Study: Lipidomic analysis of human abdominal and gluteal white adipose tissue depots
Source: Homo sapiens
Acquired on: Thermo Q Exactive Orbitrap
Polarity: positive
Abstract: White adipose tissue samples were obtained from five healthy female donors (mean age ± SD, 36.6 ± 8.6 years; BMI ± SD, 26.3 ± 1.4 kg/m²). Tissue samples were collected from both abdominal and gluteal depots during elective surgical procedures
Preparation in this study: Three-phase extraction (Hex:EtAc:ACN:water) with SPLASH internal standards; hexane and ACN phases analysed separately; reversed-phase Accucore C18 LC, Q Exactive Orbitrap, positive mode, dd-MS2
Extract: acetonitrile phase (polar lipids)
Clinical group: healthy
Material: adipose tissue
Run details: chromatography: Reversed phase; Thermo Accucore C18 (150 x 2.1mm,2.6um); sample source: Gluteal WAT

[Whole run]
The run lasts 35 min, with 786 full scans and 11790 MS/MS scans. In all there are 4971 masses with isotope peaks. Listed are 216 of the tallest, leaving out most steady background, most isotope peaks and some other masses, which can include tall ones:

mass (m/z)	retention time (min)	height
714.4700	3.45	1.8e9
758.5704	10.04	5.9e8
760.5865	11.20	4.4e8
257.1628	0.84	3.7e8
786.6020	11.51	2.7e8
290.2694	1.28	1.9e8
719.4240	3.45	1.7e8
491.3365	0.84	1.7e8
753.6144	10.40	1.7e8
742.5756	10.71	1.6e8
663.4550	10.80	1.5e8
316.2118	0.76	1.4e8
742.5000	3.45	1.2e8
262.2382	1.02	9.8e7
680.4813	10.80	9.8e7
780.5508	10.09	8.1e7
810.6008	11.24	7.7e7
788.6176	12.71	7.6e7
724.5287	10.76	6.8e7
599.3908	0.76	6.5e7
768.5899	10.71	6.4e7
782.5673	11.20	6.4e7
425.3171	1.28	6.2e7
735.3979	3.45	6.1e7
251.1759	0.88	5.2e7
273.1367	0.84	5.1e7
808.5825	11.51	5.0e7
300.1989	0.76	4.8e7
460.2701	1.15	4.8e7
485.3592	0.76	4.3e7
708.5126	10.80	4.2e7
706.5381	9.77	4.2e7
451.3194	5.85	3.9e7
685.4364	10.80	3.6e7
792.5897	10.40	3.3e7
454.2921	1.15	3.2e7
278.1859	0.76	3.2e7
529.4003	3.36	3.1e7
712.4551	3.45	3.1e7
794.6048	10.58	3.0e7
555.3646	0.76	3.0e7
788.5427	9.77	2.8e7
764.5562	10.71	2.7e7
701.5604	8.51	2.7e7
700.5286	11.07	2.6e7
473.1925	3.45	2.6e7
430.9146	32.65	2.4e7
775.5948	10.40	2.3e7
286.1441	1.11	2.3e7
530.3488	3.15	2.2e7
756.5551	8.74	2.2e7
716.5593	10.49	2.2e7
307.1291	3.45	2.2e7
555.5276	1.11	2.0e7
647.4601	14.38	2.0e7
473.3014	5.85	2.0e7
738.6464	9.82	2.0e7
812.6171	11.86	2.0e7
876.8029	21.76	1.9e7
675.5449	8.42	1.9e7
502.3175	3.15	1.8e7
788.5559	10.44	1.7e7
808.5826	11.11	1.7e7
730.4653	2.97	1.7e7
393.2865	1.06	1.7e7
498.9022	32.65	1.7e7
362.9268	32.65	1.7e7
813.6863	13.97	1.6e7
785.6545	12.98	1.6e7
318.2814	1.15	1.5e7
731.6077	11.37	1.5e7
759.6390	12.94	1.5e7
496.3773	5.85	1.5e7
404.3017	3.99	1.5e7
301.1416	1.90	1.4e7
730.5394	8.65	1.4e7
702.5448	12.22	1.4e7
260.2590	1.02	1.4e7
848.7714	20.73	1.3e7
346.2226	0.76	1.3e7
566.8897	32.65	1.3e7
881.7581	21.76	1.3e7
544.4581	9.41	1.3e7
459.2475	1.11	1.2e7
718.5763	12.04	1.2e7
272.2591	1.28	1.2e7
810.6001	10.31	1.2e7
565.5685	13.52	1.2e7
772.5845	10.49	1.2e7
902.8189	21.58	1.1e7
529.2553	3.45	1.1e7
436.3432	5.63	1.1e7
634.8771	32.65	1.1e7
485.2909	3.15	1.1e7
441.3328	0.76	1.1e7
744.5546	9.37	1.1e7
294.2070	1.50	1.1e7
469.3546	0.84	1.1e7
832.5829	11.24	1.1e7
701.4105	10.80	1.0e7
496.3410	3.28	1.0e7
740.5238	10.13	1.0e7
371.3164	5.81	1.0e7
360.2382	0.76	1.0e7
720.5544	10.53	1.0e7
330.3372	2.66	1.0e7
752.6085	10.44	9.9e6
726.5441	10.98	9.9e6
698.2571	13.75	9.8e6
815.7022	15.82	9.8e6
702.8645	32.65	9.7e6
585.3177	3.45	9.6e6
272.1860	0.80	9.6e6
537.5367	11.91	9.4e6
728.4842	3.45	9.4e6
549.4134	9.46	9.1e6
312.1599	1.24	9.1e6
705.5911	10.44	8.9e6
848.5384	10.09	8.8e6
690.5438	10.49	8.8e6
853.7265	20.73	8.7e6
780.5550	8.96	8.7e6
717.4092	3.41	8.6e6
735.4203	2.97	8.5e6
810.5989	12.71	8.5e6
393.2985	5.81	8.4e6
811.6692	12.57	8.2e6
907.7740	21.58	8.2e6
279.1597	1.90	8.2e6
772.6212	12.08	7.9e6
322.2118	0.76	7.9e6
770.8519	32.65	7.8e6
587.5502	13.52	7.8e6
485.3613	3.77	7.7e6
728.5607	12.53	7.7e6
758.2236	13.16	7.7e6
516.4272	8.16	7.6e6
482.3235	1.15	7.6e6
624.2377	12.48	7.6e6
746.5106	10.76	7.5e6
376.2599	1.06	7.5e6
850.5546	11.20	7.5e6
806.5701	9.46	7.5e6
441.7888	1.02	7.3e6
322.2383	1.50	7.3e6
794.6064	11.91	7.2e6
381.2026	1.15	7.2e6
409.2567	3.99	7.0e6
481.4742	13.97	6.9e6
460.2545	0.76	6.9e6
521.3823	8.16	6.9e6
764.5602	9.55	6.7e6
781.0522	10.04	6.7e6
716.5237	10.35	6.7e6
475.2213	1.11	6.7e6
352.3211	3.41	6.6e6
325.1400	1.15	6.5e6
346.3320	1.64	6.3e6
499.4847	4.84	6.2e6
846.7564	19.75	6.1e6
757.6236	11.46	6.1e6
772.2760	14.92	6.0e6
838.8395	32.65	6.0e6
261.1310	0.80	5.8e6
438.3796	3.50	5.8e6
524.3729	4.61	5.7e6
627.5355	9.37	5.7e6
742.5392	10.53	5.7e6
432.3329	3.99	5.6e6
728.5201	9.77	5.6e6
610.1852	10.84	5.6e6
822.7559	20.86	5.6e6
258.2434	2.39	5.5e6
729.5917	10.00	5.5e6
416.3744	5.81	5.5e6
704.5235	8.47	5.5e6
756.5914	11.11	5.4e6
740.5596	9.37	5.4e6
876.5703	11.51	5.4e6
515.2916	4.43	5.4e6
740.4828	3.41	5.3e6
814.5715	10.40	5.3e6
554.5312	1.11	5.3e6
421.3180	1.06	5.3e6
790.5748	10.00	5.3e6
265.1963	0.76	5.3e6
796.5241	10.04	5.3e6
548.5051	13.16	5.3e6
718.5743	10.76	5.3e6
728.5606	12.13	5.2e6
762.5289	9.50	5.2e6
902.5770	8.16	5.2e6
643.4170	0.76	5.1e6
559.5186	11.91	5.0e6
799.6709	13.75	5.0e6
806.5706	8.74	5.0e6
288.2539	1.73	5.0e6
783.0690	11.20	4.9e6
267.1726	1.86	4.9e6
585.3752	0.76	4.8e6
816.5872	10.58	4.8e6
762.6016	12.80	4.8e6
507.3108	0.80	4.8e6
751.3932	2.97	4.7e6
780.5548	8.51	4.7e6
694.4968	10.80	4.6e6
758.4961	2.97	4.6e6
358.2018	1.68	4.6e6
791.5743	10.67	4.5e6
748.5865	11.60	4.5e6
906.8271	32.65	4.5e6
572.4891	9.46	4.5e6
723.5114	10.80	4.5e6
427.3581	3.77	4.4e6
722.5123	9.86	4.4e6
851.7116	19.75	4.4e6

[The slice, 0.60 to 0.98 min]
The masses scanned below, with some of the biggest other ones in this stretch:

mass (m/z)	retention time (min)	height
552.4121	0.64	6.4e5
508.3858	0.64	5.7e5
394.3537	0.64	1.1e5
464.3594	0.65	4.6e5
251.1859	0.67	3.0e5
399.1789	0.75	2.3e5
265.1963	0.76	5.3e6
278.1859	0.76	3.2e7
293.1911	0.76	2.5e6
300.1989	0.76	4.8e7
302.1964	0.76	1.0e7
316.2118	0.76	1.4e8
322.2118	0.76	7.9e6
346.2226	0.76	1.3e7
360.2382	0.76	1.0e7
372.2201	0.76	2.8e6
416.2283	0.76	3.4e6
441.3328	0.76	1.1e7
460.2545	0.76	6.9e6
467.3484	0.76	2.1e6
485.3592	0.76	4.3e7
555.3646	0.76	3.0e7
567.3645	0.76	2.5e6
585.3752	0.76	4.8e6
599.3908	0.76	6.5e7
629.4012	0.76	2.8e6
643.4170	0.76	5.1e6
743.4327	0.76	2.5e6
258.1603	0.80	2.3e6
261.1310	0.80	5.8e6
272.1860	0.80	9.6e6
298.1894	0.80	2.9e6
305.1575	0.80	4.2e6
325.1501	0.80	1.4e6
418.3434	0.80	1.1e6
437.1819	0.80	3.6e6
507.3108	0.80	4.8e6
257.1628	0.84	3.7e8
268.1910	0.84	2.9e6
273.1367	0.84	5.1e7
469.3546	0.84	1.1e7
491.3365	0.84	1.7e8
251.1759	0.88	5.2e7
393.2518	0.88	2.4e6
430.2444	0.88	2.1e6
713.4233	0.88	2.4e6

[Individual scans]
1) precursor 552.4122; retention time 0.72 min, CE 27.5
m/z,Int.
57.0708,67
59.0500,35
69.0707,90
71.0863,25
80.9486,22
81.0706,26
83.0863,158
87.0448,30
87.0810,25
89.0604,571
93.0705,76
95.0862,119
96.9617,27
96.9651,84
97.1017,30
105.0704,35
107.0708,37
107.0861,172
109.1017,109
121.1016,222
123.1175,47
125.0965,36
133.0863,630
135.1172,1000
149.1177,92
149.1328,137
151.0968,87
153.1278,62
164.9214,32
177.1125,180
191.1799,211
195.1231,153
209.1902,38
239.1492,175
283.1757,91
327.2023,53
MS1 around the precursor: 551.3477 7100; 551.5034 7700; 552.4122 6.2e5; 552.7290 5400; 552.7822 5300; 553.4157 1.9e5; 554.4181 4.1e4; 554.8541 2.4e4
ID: Tentative composition C28H58NO9+. (p = 0.64).
Peak formulas, by exact mass: 57.0708 C4H9+ | 69.0707 C5H9+ | 83.0863 C6H11+ | 89.0604 C4H9O2+ | 93.0705 C7H9+ | 95.0862 C7H11+ | 107.0861 C8H11+ | 109.1017 C8H13+ | 121.1016 C9H13+ | 123.1175 C9H15+ | 133.0863 C6H13O3+ | 135.1172 C10H15+ | 149.1177 C7H17O3+ | 149.1328 C11H17+ | 151.0968 C6H15O4+ | 153.1278 C10H17O+ | 177.1125 C8H17O4+ | 191.1799 C14H23+ | 195.1231 C8H19O5+ | 239.1492 C10H23O6+ | 283.1757 C12H27O7+ | 327.2023 C14H31O8+

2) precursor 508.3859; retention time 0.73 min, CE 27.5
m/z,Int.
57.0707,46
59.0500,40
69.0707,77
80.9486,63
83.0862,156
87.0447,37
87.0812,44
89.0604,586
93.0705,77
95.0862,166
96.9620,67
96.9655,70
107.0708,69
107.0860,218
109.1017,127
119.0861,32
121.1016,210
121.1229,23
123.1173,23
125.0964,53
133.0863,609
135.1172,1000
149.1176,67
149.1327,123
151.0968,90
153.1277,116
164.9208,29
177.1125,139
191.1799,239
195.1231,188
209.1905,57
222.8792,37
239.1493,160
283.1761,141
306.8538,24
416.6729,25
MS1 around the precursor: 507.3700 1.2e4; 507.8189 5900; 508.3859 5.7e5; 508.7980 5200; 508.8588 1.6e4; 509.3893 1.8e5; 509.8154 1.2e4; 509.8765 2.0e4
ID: Ion C26H54NO8+, likely [M+NH4]+ of C26H50O8; structure open. (p = 0.78).
Peak formulas, by exact mass: 57.0707 C4H9+ | 69.0707 C5H9+ | 83.0862 C6H11+ | 87.0812 C5H11O+ | 89.0604 C4H9O2+ | 93.0705 C7H9+ | 95.0862 C7H11+ | 107.0708 C4H11O3+ | 107.0860 C8H11+ | 109.1017 C8H13+ | 121.1016 C9H13+ | 125.0964 C8H13O+ | 133.0863 C6H13O3+ | 135.1172 C10H15+ | 149.1176 C7H17O3+ | 149.1327 C11H17+ | 151.0968 C6H15O4+ | 153.1277 C10H17O+ | 177.1125 C8H17O4+ | 191.1799 C14H23+ | 195.1231 C8H19O5+ | 209.1905 C14H25O+ | 239.1493 C10H23O6+ | 283.1761 C12H27O7+

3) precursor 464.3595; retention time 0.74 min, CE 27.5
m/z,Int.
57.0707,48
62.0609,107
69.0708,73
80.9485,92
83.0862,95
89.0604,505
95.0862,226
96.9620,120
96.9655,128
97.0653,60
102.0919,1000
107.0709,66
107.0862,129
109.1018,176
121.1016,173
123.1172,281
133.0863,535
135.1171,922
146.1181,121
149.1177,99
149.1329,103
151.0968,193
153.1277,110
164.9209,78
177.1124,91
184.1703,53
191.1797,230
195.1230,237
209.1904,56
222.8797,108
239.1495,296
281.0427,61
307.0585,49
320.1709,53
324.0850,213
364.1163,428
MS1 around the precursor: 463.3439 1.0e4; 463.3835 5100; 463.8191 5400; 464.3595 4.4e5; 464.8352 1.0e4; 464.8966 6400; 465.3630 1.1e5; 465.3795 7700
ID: Tentative composition C24H50NO7+. The call may need more than this one scan. (p = 0.81).
Peak formulas, by exact mass: 57.0707 C4H9+ | 69.0708 C5H9+ | 83.0862 C6H11+ | 95.0862 C7H11+ | 97.0653 C6H9O+ | 107.0709 C4H11O3+ | 107.0862 C8H11+ | 109.1018 C8H13+ | 121.1016 C9H13+ | 123.1172 C9H15+ | 135.1171 C10H15+ | 149.1177 C7H17O3+ | 149.1329 C11H17+ | 151.0968 C6H15O4+ | 153.1277 C10H17O+ | 184.1703 C11H22NO+ | 191.1797 C14H23+ | 195.1230 C8H19O5+ | 209.1904 C14H25O+ | 239.1495 C10H23O6+

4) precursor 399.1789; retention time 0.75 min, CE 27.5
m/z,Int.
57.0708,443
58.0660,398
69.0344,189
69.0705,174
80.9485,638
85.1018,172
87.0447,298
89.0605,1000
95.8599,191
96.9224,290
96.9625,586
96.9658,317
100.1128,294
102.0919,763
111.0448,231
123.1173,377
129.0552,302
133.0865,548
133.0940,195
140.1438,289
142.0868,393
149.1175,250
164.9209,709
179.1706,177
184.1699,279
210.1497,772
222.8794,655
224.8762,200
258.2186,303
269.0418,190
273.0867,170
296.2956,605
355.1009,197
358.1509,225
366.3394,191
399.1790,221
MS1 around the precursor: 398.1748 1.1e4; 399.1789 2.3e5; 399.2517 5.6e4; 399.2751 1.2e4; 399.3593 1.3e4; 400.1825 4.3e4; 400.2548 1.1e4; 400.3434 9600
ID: Composition C18H32KO7+; not identified further. This ion alone may not settle the call. Much of the strong signal is not assigned to this ion.

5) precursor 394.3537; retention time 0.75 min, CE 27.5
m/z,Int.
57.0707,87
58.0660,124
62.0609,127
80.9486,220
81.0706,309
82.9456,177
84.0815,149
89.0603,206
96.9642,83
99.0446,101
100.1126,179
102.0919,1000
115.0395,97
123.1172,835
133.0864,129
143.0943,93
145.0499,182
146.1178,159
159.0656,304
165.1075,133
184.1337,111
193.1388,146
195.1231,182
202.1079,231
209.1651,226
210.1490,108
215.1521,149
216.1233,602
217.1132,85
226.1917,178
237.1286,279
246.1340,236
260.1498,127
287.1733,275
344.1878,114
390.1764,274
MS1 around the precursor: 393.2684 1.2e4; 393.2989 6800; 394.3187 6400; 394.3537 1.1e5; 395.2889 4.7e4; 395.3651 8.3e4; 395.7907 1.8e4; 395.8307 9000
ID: Composition C21H48NO5+; not identified further. This scan alone may not settle the call.

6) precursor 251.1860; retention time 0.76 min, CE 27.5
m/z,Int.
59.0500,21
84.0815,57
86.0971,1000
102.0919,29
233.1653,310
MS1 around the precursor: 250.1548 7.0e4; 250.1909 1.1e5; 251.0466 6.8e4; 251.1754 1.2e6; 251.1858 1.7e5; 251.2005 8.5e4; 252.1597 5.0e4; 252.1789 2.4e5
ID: By mass alone: 86.0971 C5H12N+, 84.0815 C5H10N+. Commonly read as 86.0971 (leucine or isoleucine immonium), though other structures fit. The spectrum may be mixed.

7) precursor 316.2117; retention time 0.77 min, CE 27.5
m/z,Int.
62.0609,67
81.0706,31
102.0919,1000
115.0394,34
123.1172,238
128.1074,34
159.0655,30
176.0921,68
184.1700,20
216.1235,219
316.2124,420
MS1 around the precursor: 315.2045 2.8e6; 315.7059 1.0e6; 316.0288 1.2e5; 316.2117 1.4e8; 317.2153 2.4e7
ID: Tentatively COC(=O)CCC(=O)OCCN1C(C)(C)CC(O)CC1(C)C (C16H29NO5, [M+H]+). (p = 0.61). Class: Fatty Acyls.
Structure candidates for C16H29NO5 [M+H]+, most likely first: COC(=O)CCC(=O)OCCN1C(C)(C)CC(O)CC1(C)C, p=0.61 | C=C(CC(=O)OC)OOCCN1C(C)(C)CC(O)CC1(C)C, p=0.07 | COC(=O)CCC(=O)OCCN1C(C)(C)CCC(O)C1(C)C, p=0.05 | not listed, p=0.27
Peak formulas, by exact mass: 62.0609 C2H8NO+ | 102.0919 C5H12NO+ | 123.1172 C9H15+ | 176.0921 C7H14NO4+ | 216.1235 C10H18NO4+ | 316.2124 C16H30NO5+ precursor

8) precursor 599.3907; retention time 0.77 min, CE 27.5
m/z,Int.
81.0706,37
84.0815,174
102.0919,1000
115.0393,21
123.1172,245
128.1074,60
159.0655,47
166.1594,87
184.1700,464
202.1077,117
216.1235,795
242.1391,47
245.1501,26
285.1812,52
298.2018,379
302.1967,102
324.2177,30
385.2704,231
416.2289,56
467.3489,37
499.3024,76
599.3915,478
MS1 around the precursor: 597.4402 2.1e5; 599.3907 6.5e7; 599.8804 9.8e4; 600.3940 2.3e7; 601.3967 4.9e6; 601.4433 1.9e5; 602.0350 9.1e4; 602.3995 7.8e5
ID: Ranked ion formulas (unconfirmed): C31H55N2O9+, score 0.38. By mass alone: 166.1594 C11H20N+, 128.1074 C7H14NO+, 123.1172 C9H15+, 102.0919 C5H12NO+, 84.0815 C5H10N+. Commonly read as 84.0815 (lysine or pipecolate immonium), though other structures fit.

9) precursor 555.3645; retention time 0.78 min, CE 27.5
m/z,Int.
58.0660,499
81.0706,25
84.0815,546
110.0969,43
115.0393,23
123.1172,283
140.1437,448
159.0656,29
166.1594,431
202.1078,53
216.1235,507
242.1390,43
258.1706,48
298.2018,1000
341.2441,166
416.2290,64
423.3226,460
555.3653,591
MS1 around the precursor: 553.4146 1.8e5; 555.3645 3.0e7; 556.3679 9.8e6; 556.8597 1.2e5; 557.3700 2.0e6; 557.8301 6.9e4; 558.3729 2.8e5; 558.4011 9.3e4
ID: Ion C29H51N2O8+, likely [M+H]+ of C29H50N2O8; structure open. (p = 0.90).
Peak formulas, by exact mass: 58.0660 C3H8N+ | 84.0815 C5H10N+ | 110.0969 C7H12N+ | 123.1172 C9H15+ | 140.1437 C9H18N+ | 166.1594 C11H20N+ | 202.1078 C9H16NO4+ | 216.1235 C10H18NO4+ | 242.1390 C12H20NO4+ | 258.1706 C13H24NO4+ | 298.2018 C16H28NO4+ | 341.2441 C18H33N2O4+ | 416.2290 C20H34NO8+ | 423.3226 C24H43N2O4+ | 555.3653 C29H51N2O8+ precursor

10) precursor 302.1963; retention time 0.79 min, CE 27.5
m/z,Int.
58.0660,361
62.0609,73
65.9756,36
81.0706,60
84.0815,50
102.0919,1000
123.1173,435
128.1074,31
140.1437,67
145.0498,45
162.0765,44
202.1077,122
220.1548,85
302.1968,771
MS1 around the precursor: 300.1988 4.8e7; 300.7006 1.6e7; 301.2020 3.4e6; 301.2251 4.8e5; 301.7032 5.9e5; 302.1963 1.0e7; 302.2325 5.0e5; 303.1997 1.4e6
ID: [M+H]+ of C15H27NO5; a weak lead is CC1(C)CC(OC(=O)CCC(=O)O)CC(C)(C)N1CCO or something close to it. (p = 0.50).
Peak formulas, by exact mass: 58.0660 C3H8N+ | 62.0609 C2H8NO+ | 81.0706 C6H9+ | 84.0815 C5H10N+ | 102.0919 C5H12NO+ | 123.1173 C9H15+ | 140.1437 C9H18N+ | 145.0498 C6H9O4+ | 162.0765 C6H12NO4+ | 202.1077 C9H16NO4+ | 220.1548 C10H22NO4+ loss of C5H6O | 302.1968 C15H28NO5+ precursor

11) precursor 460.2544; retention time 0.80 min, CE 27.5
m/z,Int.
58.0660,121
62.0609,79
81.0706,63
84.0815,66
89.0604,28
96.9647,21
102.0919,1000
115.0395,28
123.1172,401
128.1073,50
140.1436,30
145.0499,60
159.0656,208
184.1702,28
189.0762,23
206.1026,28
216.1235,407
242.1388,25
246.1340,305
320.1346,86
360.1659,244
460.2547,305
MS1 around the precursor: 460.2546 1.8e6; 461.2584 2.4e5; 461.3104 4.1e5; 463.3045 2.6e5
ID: Ranked ion formulas (unconfirmed): C22H38NO9+, score 0.49. By mass alone: 159.0656 C7H11O4+, 145.0499 C6H9O4+, 123.1172 C9H15+, 102.0919 C5H12NO+, 84.0815 C5H10N+, 81.0706 C6H9+.

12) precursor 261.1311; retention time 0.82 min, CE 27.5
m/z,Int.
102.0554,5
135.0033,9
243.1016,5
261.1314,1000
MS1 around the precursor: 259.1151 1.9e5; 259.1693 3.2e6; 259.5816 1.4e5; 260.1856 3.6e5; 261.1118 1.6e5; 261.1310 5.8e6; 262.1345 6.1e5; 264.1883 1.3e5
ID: Tentative composition C10H22NaO6+. This scan alone may not settle the call.

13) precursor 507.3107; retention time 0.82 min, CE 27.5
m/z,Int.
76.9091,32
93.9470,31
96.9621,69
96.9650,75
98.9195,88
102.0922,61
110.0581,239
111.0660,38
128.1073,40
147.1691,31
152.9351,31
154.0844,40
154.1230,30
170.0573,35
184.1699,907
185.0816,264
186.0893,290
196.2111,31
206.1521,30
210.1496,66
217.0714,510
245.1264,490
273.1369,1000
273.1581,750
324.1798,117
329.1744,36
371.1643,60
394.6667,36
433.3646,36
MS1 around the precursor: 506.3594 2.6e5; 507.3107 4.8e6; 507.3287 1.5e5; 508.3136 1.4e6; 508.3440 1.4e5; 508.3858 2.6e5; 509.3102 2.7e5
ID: Tentative composition C28H44KN4O2+. This ion alone may not settle the call. (p = 0.84).
Peak formulas, by exact mass: 102.0922 C5H12NO+ | 110.0581 C4H6N4+• | 128.1073 C7H14NO+ | 184.1699 C11H22NO+ | 186.0893 C7H17KNO2+ | 210.1496 C12H20NO2+ | 273.1369 C14H22KN2O+

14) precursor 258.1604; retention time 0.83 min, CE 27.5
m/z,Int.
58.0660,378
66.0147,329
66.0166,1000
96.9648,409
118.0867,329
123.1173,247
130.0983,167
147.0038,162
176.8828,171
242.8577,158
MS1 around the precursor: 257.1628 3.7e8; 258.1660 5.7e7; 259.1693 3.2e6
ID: By mass alone: 130.0983 C5H12N3O+, 123.1173 C9H15+. The spectrum may be mixed.

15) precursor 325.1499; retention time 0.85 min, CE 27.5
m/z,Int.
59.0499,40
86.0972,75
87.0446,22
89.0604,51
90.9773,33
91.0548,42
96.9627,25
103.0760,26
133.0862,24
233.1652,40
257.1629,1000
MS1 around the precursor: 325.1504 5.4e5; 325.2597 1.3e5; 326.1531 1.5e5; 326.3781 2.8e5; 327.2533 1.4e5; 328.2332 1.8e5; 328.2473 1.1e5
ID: By mass alone: 89.0604 C4H9O2+, 86.0972 C5H12N+.

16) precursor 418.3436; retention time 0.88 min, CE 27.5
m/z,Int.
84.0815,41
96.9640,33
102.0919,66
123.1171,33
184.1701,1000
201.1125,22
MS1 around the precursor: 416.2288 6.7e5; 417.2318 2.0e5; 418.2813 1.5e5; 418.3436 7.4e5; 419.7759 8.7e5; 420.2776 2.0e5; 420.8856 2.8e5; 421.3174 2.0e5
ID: Tentative composition C25H44N3O2+. (p = 0.64).
Peak formulas, by exact mass: 84.0815 C5H10N+ | 102.0919 C5H12NO+ | 184.1701 C11H22NO+

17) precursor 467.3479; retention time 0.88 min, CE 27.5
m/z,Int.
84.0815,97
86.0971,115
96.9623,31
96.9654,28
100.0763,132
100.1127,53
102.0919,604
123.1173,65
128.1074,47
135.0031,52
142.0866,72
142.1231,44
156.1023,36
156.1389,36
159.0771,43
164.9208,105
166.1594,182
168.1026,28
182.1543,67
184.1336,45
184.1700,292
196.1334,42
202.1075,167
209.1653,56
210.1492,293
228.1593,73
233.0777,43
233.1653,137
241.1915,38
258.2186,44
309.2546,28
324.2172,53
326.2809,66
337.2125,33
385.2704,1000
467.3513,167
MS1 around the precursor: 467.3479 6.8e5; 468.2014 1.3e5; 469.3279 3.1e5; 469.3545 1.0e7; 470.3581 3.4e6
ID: Ranked ion formulas (unconfirmed): C26H47N2O5+, score 0.26. By mass alone: 166.1594 C11H20N+, 142.0866 C7H12NO2+, 123.1173 C9H15+, 102.0919 C5H12NO+, 100.1127 C6H14N+, 100.0763 C5H10NO+, 86.0971 C5H12N+, 84.0815 C5H10N+.

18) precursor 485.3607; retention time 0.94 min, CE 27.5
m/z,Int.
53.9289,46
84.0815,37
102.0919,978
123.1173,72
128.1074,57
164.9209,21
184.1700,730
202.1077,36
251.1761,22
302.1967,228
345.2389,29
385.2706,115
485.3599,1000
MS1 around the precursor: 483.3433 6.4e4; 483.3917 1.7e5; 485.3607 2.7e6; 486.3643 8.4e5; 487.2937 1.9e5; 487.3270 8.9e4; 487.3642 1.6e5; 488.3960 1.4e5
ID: Ion C26H49N2O6+, likely [M+H]+ of C26H48N2O6; structure open. (p = 0.99). Class: Piperidines.
Structure candidates for C26H48N2O6 [M+H]+, most likely first: CC1(C)CC(OC(=O)CCC(=O)OC2CC(C)(C)N(CCO)C(C)(C)C2)CC(C)(C)N1CCO, p=0.49 | CCON1C(C)(C)CC(OC(=O)CCC(=O)OC2CC(C)(C)N(OCC)C(C)(C)C2)CC1(C)C, p=0.05 | not listed, p=0.46
Peak formulas, by exact mass: 102.0919 C5H12NO+ | 123.1173 C9H15+ | 128.1074 C7H14NO+ | 184.1700 C11H22NO+ | 302.1967 C15H28NO5+ | 385.2706 C20H37N2O5+ | 485.3599 C26H49N2O6+ precursor

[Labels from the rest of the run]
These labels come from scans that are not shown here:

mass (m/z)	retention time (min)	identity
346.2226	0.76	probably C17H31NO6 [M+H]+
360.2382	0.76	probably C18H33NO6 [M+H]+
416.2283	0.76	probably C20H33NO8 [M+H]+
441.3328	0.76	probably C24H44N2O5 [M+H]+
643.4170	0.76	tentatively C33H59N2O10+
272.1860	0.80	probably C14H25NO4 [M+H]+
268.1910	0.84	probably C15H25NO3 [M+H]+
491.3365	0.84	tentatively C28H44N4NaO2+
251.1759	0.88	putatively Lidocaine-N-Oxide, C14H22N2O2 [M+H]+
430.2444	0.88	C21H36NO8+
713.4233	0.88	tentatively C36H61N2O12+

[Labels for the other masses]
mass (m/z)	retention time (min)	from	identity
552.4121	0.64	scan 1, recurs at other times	tentatively C28H58NO9+ (perhaps background, or a peak's tail)
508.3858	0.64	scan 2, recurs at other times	probably C26H50O8 [M+NH4]+ (perhaps background, or a peak's tail)
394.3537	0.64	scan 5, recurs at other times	probably C21H48NO5+ (perhaps background, or a peak's tail)
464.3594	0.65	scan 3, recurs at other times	tentatively C24H50NO7+ (perhaps background, or a peak's tail)
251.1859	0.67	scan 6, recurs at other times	no label (perhaps background, or a peak's tail)
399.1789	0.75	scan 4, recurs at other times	probably C18H32KO7+ (the spectrum may be mixed) (perhaps background, or a peak's tail)
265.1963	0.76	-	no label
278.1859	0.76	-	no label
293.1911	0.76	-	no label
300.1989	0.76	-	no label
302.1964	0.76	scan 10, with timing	tentatively CC1(C)CC(OC(=O)CCC(=O)O)CC(C)(C)N1CCO or an isomer, C15H27NO5 [M+H]+, usually a lab contaminant, though it may just be an in-source fragment of the molecule that gives 485.3592 (C26H48N2O6)
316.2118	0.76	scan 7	tentatively COC(=O)CCC(=O)OCCN1C(C)(C)CC(O)CC1(C)C, C16H29NO5 [M+H]+, usually a lab contaminant
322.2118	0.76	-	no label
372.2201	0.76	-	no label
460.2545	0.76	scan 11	no label
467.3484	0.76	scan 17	no label
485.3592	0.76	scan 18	probably C26H48N2O6 [M+H]+
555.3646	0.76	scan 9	probably C29H50N2O8 [M+H]+
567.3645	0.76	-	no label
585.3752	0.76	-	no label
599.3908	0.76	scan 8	no label
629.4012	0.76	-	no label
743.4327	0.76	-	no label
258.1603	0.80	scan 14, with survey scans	probably an isotope peak of 257.1628
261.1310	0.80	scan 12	tentatively C10H22NaO6+, in a PEG-type series, so probably a contaminant
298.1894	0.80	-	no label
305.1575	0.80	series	likely an ethoxylated polymer, in a series with steps of C2H4O
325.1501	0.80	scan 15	no label
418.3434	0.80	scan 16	tentatively C25H44N3O2+
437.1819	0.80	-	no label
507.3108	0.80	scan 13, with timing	probably [M+K]+ of the molecule that gives 491.3365 (tentatively C28H44N4O2)
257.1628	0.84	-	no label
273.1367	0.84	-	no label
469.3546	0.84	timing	probably [M+H]+ of the molecule that gives 491.3365 (tentatively C28H44N4O2)
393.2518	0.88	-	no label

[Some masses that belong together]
- At 0.84 min, 3 masses probably come from one molecule, C28H44N4O2: 491.3365 [M+Na]+, 469.3546 [M+H]+ and 507.3108 [M+K]+.